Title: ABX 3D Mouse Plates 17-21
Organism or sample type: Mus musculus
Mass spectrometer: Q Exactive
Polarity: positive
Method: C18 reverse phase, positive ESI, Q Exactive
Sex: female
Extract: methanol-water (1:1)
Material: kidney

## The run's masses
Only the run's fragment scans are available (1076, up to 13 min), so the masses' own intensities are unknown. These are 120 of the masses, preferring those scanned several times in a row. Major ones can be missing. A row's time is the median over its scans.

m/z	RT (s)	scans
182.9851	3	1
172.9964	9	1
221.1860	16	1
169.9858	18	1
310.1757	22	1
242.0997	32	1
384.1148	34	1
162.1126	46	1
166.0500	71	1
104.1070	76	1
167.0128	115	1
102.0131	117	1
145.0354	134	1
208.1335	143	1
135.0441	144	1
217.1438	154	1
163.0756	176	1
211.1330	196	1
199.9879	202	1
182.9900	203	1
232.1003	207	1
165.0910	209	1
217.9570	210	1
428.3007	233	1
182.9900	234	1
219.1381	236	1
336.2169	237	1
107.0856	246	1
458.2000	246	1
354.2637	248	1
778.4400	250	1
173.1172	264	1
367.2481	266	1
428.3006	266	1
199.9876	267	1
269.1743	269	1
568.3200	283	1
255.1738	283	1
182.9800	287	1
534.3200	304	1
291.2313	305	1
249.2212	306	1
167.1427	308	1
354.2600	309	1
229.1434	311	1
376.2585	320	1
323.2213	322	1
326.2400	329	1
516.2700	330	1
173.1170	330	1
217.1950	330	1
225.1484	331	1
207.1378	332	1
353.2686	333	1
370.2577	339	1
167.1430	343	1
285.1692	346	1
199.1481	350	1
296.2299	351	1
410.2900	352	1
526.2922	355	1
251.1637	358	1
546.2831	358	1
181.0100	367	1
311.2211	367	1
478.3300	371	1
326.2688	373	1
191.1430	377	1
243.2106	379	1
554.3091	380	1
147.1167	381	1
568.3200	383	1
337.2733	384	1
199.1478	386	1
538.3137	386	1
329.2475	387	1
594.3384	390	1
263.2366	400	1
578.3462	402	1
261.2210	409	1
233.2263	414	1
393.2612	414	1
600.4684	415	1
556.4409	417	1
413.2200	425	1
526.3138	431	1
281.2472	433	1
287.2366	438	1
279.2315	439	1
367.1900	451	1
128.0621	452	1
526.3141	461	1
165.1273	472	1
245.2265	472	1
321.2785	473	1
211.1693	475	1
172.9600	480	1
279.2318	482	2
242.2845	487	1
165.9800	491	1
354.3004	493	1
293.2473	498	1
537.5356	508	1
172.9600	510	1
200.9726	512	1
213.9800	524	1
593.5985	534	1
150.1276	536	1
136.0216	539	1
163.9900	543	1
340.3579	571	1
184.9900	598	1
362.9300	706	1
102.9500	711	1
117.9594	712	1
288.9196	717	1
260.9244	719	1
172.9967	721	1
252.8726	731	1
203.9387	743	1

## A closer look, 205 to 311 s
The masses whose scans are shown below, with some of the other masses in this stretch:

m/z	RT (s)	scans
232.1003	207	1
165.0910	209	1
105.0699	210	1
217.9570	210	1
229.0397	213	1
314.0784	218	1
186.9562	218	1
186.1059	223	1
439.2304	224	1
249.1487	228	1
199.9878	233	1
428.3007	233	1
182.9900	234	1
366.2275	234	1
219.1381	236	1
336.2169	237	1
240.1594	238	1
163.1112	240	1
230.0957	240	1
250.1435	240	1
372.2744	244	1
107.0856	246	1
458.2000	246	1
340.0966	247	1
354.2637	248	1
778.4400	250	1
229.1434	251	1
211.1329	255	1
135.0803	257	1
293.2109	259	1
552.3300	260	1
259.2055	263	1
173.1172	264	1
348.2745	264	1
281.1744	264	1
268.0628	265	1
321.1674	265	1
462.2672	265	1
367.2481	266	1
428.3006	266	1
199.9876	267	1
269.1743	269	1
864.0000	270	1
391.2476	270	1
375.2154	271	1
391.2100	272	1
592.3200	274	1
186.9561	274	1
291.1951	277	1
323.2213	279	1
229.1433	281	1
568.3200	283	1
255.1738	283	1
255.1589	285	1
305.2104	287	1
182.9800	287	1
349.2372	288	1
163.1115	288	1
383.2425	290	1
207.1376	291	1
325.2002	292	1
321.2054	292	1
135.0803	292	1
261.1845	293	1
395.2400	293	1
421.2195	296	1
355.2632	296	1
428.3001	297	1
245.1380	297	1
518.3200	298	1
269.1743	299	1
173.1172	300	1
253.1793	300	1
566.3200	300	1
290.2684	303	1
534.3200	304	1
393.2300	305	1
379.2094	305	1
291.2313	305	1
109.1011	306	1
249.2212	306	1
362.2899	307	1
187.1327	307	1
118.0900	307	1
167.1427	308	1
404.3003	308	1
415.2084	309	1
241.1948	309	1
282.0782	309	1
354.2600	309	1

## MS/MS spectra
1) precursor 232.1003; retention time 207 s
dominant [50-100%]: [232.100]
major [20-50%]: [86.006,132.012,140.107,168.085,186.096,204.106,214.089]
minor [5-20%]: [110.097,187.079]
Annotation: Ion formula probably C10H18NO3S+. (p = 0.66).
Possible structures for C10H17NO3S [M+H]+ (probability):
CCCCCC(=O)C1NC(C(=O)O)CS1 (in silico) (0.17)
other (0.83)

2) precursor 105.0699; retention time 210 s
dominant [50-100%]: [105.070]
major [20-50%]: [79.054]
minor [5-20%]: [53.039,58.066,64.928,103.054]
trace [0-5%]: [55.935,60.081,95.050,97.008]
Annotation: The ion is C8H9+.

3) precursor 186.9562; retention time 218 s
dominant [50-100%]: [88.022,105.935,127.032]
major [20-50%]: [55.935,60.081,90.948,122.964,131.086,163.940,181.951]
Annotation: Likely inorganic or metal-containing ion. This scan alone may not settle the call. (p = 0.78)

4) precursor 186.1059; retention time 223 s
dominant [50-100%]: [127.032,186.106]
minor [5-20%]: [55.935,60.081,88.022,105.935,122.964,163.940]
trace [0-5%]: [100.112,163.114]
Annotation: Ion formula probably C8H16N3S+. (p = 0.68)

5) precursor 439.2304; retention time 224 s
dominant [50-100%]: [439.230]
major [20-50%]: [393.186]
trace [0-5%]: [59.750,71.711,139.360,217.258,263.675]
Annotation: The ion is C21H36NaO8+. This scan alone may not settle the call.

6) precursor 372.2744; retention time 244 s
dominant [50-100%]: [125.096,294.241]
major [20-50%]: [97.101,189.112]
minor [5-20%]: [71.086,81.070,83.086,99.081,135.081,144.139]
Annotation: Ion C20H38NO5+, likely [M+H]+ of C20H37NO5; structure open. (p = 0.75)

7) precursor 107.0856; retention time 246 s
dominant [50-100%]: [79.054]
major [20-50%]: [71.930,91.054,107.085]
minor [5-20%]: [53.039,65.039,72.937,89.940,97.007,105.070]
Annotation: Ion formula probably C8H11+. (p = 0.82)

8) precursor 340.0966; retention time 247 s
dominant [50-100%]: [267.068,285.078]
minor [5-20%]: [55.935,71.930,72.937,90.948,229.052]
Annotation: Formula candidates: C22H14NO3+ 0.63; C14H18N3O5S+ 0.11.

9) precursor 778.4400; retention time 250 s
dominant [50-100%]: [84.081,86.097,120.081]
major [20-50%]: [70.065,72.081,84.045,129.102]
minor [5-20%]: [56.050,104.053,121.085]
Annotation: Fragments with one fitting formula: 129.102 C6H13N2O+, 120.081 C8H10N+, 86.097 C5H12N+, 84.081 C5H10N+, 70.065 C4H8N+. Possible markers: 120.081 (phenylalanine immonium), 86.097 (leucine or isoleucine immonium), 84.081 (lysine or pipecolate immonium).

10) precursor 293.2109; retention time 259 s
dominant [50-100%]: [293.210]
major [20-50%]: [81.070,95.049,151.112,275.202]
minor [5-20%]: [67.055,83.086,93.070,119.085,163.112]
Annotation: The ion is C18H29O3+. (p = 1.00)

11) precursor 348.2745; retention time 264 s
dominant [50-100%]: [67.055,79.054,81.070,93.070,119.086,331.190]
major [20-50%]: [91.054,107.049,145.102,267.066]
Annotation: Fragment formulas: 93.070 C7H9+, 79.054 C6H7+. Ion formula probably C18H38NO5+. (p = 0.52)

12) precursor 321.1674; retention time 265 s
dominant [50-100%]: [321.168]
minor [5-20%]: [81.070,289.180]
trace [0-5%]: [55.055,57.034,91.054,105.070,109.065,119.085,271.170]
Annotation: Ion formula probably C16H26NaO5+. This spectrum alone may not be enough to confirm it. (p = 0.59)

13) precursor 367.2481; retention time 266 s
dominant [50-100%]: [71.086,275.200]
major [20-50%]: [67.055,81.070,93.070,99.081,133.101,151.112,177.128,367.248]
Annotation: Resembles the [M+H-H2O]+ spectrum of FA 18:2;O3 (m/z 311.2217); the precursor differs by +C3H4O. Ion formula C21H35O5+. Treat the relationship as a lead only.

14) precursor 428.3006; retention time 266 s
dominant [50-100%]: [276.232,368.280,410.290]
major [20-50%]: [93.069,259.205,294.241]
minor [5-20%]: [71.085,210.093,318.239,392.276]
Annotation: The ion is C23H42NO6+. (p = 0.99)

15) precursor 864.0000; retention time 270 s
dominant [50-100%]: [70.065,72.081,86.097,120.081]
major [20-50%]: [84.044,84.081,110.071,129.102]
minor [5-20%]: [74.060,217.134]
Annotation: Fragments with one fitting formula: 120.081 C8H10N+, 110.071 C5H8N3+, 86.097 C5H12N+, 72.081 C4H10N+, 70.065 C4H8N+. Possible markers: 120.081 (phenylalanine immonium), 110.071 (histidine immonium), 86.097 (leucine or isoleucine immonium).

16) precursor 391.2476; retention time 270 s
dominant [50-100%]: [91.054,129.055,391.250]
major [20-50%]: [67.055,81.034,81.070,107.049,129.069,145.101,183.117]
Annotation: Assigned product ions: 145.101 C11H13+, 129.069 C10H9+, 129.055 C6H9O3+, 91.054 C7H7+, 81.034 C5H5O+, 67.055 C5H7+. The ion is C23H35O5+. (p = 0.92).
Possible structures (probability):
2-glyceryl-15-deoxy-Delta(12,14)-prostaglandin J2, CCCCCC=CC=C1C(=O)C=CC1CC=CCCCC(=O)OC(CO)CO as [M+H]+ (0.11)
CCCCCC(O)C=CC1C(=O)C=CC1CC=CCCCC(=O)OC(CO)CO as [M+H-H2O]+ (0.04)
other (0.85)

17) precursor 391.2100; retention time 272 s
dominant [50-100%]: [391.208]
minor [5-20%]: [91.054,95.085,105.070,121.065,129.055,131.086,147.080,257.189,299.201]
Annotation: Formula candidates: C22H31O6+ 0.14. Fragments with one fitting formula: 131.086 C10H11+, 129.055 C6H9O3+, 105.070 C8H9+, 95.085 C7H11+, 91.054 C7H7+. Possible markers: 91.054 (benzyl or tropylium).

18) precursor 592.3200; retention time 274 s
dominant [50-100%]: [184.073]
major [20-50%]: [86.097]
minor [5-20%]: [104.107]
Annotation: Fragments with one fitting formula: 104.107 C5H14NO+, 86.097 C5H12N+. Possible markers: 104.107 (choline).

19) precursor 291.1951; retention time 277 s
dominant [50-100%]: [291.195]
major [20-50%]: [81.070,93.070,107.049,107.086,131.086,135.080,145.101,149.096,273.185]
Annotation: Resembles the [M+H]+ spectrum of FA 18:4;O (m/z 293.2111); the precursor differs by -H2. Ion C18H27O3+, neutral C18H26O3. Suggests two fewer hydrogens (one more ring or double bond). The formula is firmer than the structure.

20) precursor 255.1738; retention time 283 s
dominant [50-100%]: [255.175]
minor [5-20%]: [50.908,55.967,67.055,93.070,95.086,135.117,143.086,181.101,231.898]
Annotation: Assigned ions: 181.101 C14H13+, 67.055 C5H7+. Ion formula probably C18H23O+. (p = 0.64)

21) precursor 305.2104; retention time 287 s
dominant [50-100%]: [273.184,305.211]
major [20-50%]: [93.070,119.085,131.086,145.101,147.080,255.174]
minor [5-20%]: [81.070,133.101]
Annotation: Assigned product ions: 273.184 C18H25O2+, 255.174 C18H23O+, 93.070 C7H9+. The ion is C19H29O3+. (p = 1.00)

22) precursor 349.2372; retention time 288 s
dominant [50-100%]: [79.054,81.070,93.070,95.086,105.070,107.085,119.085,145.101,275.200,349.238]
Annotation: The ion is C21H33O4+. (p = 1.00)

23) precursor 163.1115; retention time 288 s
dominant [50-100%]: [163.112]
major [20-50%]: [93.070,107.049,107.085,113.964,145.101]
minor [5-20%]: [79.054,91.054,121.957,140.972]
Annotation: The ion is C11H15O+. (p = 1.00)

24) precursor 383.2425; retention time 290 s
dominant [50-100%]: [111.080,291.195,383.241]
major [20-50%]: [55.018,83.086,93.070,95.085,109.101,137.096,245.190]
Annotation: The ion is C21H35O6+. (p = 0.95)

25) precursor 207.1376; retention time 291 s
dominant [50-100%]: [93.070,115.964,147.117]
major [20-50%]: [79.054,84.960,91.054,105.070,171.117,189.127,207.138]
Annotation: Assigned ions: 147.117 C11H15+, 93.070 C7H9+, 79.054 C6H7+. The ion is C13H19O2+. (p = 1.00)

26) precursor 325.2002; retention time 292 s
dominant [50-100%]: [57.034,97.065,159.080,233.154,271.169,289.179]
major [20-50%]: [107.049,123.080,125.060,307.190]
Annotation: The ion is C18H29O5+. This ion alone may not settle the call. (p = 0.97)

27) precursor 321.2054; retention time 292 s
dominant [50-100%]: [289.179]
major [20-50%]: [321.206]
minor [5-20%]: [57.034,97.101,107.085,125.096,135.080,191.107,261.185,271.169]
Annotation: Ion C19H29O4+, likely [M+H]+ of C19H28O4; structure open. (p = 0.88).
Possible structures for C19H28O4 [M+H]+ (probability):
CCC1=C(C=CC(=O)CCCCCCCC(=O)OC)CCC1=O (0.39)
CCC(=O)C=CC1=C(CCCCCCCC(=O)OC)C(=O)CC1 (0.04)
CCC=CC=C1C(=O)C=CC1(O)CCCCCCCC(=O)OC (0.04)
other (0.53)

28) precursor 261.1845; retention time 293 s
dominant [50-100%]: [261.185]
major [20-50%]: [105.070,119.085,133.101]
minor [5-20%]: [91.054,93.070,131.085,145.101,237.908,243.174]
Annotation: Fragments: 133.101 C10H13+, 119.085 C9H11+, 105.070 C8H9+. The ion is C17H25O2+. (p = 0.98)

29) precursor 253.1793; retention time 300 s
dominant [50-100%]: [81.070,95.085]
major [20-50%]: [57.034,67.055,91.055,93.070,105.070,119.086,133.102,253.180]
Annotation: The ion is C15H25O3+. (p = 1.00)

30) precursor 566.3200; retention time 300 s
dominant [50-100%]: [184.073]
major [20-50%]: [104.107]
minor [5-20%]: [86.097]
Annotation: The ion is C28H50NNaO7P+. (p = 0.94) Class: Glycerophospholipids. This scan alone may not settle the call.

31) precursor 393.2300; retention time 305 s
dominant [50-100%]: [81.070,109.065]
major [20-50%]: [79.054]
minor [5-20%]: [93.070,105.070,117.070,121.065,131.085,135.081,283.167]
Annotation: Formula candidates: C19H37O6S+ 0.39; C22H34ClN2O2+ 0.19. Fragments with one fitting formula: 131.085 C10H11+, 109.065 C7H9O+, 93.070 C7H9+, 81.070 C6H9+, 79.054 C6H7+.

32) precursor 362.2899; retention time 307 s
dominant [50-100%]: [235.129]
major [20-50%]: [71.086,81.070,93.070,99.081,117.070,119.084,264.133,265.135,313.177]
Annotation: Ion formula probably C19H40NO5+. (p = 0.56)

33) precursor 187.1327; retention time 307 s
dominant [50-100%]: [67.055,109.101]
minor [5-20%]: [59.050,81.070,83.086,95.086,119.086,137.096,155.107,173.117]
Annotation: Ion C10H19O3+, likely [M+H]+ of C10H18O3; structure open. (p = 0.99).
Possible structures for C10H18O3 [M+H]+ (probability):
Methyl 9-oxononanoate, COC(=O)CCCCCCCC=O (0.18)
other (0.82)

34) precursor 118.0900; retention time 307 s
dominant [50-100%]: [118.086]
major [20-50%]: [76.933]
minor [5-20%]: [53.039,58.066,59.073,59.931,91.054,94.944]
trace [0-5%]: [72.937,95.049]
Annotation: Unassigned.

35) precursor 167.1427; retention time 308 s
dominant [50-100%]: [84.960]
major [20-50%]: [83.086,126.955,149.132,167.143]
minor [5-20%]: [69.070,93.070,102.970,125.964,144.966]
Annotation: The ion is C11H19O+. Some main peaks are unassigned, so the spectrum may be mixed.

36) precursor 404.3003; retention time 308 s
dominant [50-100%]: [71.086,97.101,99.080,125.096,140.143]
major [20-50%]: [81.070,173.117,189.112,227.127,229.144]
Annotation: Ion formula probably C21H42NO6+. (p = 0.75)

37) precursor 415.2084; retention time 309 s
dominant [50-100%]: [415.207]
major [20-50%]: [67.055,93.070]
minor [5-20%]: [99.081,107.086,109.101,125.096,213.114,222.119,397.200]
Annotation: Ion formula probably C22H32NaO6+. (p = 0.66).
Possible structures for C22H32O6 [M+Na]+ (probability):
Akaeolide, CCCC1C(=O)C2CCC3(C)CC(C)C(O3)C(O)C=C(C)C(=O)CC1OC2=O (0.14)
other (0.86)

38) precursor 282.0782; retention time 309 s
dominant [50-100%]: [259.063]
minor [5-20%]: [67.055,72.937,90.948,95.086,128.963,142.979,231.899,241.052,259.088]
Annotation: Fragments with one fitting formula: 95.086 C7H11+, 67.055 C5H7+.

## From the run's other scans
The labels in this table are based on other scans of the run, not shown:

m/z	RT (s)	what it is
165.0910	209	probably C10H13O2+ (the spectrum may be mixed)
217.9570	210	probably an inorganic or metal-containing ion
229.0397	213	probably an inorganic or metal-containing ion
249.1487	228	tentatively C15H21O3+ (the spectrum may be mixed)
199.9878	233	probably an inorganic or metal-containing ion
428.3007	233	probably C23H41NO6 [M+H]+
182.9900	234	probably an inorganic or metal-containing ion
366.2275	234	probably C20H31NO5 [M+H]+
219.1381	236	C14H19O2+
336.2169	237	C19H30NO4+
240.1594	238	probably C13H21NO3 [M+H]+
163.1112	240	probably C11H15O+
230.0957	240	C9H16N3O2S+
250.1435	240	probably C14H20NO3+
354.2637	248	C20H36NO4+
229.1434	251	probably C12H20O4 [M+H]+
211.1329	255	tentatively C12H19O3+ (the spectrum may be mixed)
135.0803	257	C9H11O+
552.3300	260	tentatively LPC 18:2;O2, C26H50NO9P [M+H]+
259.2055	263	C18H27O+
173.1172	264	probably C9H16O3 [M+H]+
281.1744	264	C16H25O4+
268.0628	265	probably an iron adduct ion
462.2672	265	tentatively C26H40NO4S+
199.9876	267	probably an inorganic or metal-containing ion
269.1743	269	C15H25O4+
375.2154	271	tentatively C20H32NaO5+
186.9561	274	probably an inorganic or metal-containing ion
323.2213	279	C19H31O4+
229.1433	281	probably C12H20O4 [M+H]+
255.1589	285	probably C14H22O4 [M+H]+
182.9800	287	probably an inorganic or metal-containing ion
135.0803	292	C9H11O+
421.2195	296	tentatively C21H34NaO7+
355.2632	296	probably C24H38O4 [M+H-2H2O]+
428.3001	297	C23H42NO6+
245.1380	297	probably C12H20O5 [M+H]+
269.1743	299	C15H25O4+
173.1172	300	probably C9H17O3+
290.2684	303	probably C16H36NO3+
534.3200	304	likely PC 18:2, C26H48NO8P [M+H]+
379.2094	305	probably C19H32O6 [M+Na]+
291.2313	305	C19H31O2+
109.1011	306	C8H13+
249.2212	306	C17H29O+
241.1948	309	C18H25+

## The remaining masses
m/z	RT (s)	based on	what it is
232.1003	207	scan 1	tentatively C10H18NO3S+
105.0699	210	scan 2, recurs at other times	probably C8H9+ (perhaps background, or a peak's tail)
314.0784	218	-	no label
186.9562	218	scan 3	probably an inorganic or metal-containing ion
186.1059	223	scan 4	tentatively C8H16N3S+
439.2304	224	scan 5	probably C21H36NaO8+
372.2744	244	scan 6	probably C20H37NO5 [M+H]+
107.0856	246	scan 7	tentatively C8H11+
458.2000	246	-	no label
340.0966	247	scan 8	no label
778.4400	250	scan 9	no label
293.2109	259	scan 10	C18H29O3+
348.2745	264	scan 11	tentatively C18H38NO5+
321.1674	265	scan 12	tentatively C16H26NaO5+
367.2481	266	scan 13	C21H35O5+
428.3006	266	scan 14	C23H42NO6+
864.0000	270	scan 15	no label
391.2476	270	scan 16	C23H35O5+
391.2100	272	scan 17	no label
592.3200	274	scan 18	no label
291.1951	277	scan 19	probably C18H26O3 [M+H]+
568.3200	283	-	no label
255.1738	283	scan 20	tentatively C18H23O+
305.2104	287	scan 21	C19H29O3+
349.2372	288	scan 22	C21H33O4+
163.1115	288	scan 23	C11H15O+
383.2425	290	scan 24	C21H35O6+
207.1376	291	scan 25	C13H19O2+
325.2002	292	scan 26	probably C18H29O5+
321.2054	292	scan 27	probably C19H28O4 [M+H]+
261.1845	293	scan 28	C17H25O2+
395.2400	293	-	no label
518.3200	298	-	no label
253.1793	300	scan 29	C15H25O3+
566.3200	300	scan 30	probably C28H50NNaO7P+
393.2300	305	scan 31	no label
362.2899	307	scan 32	tentatively C19H40NO5+
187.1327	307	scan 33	probably C10H18O3 [M+H]+
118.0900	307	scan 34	no label
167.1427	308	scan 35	probably C11H19O+ (the spectrum may be mixed)
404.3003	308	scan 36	tentatively C21H42NO6+
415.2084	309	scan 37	tentatively C22H32NaO6+
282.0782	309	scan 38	no label
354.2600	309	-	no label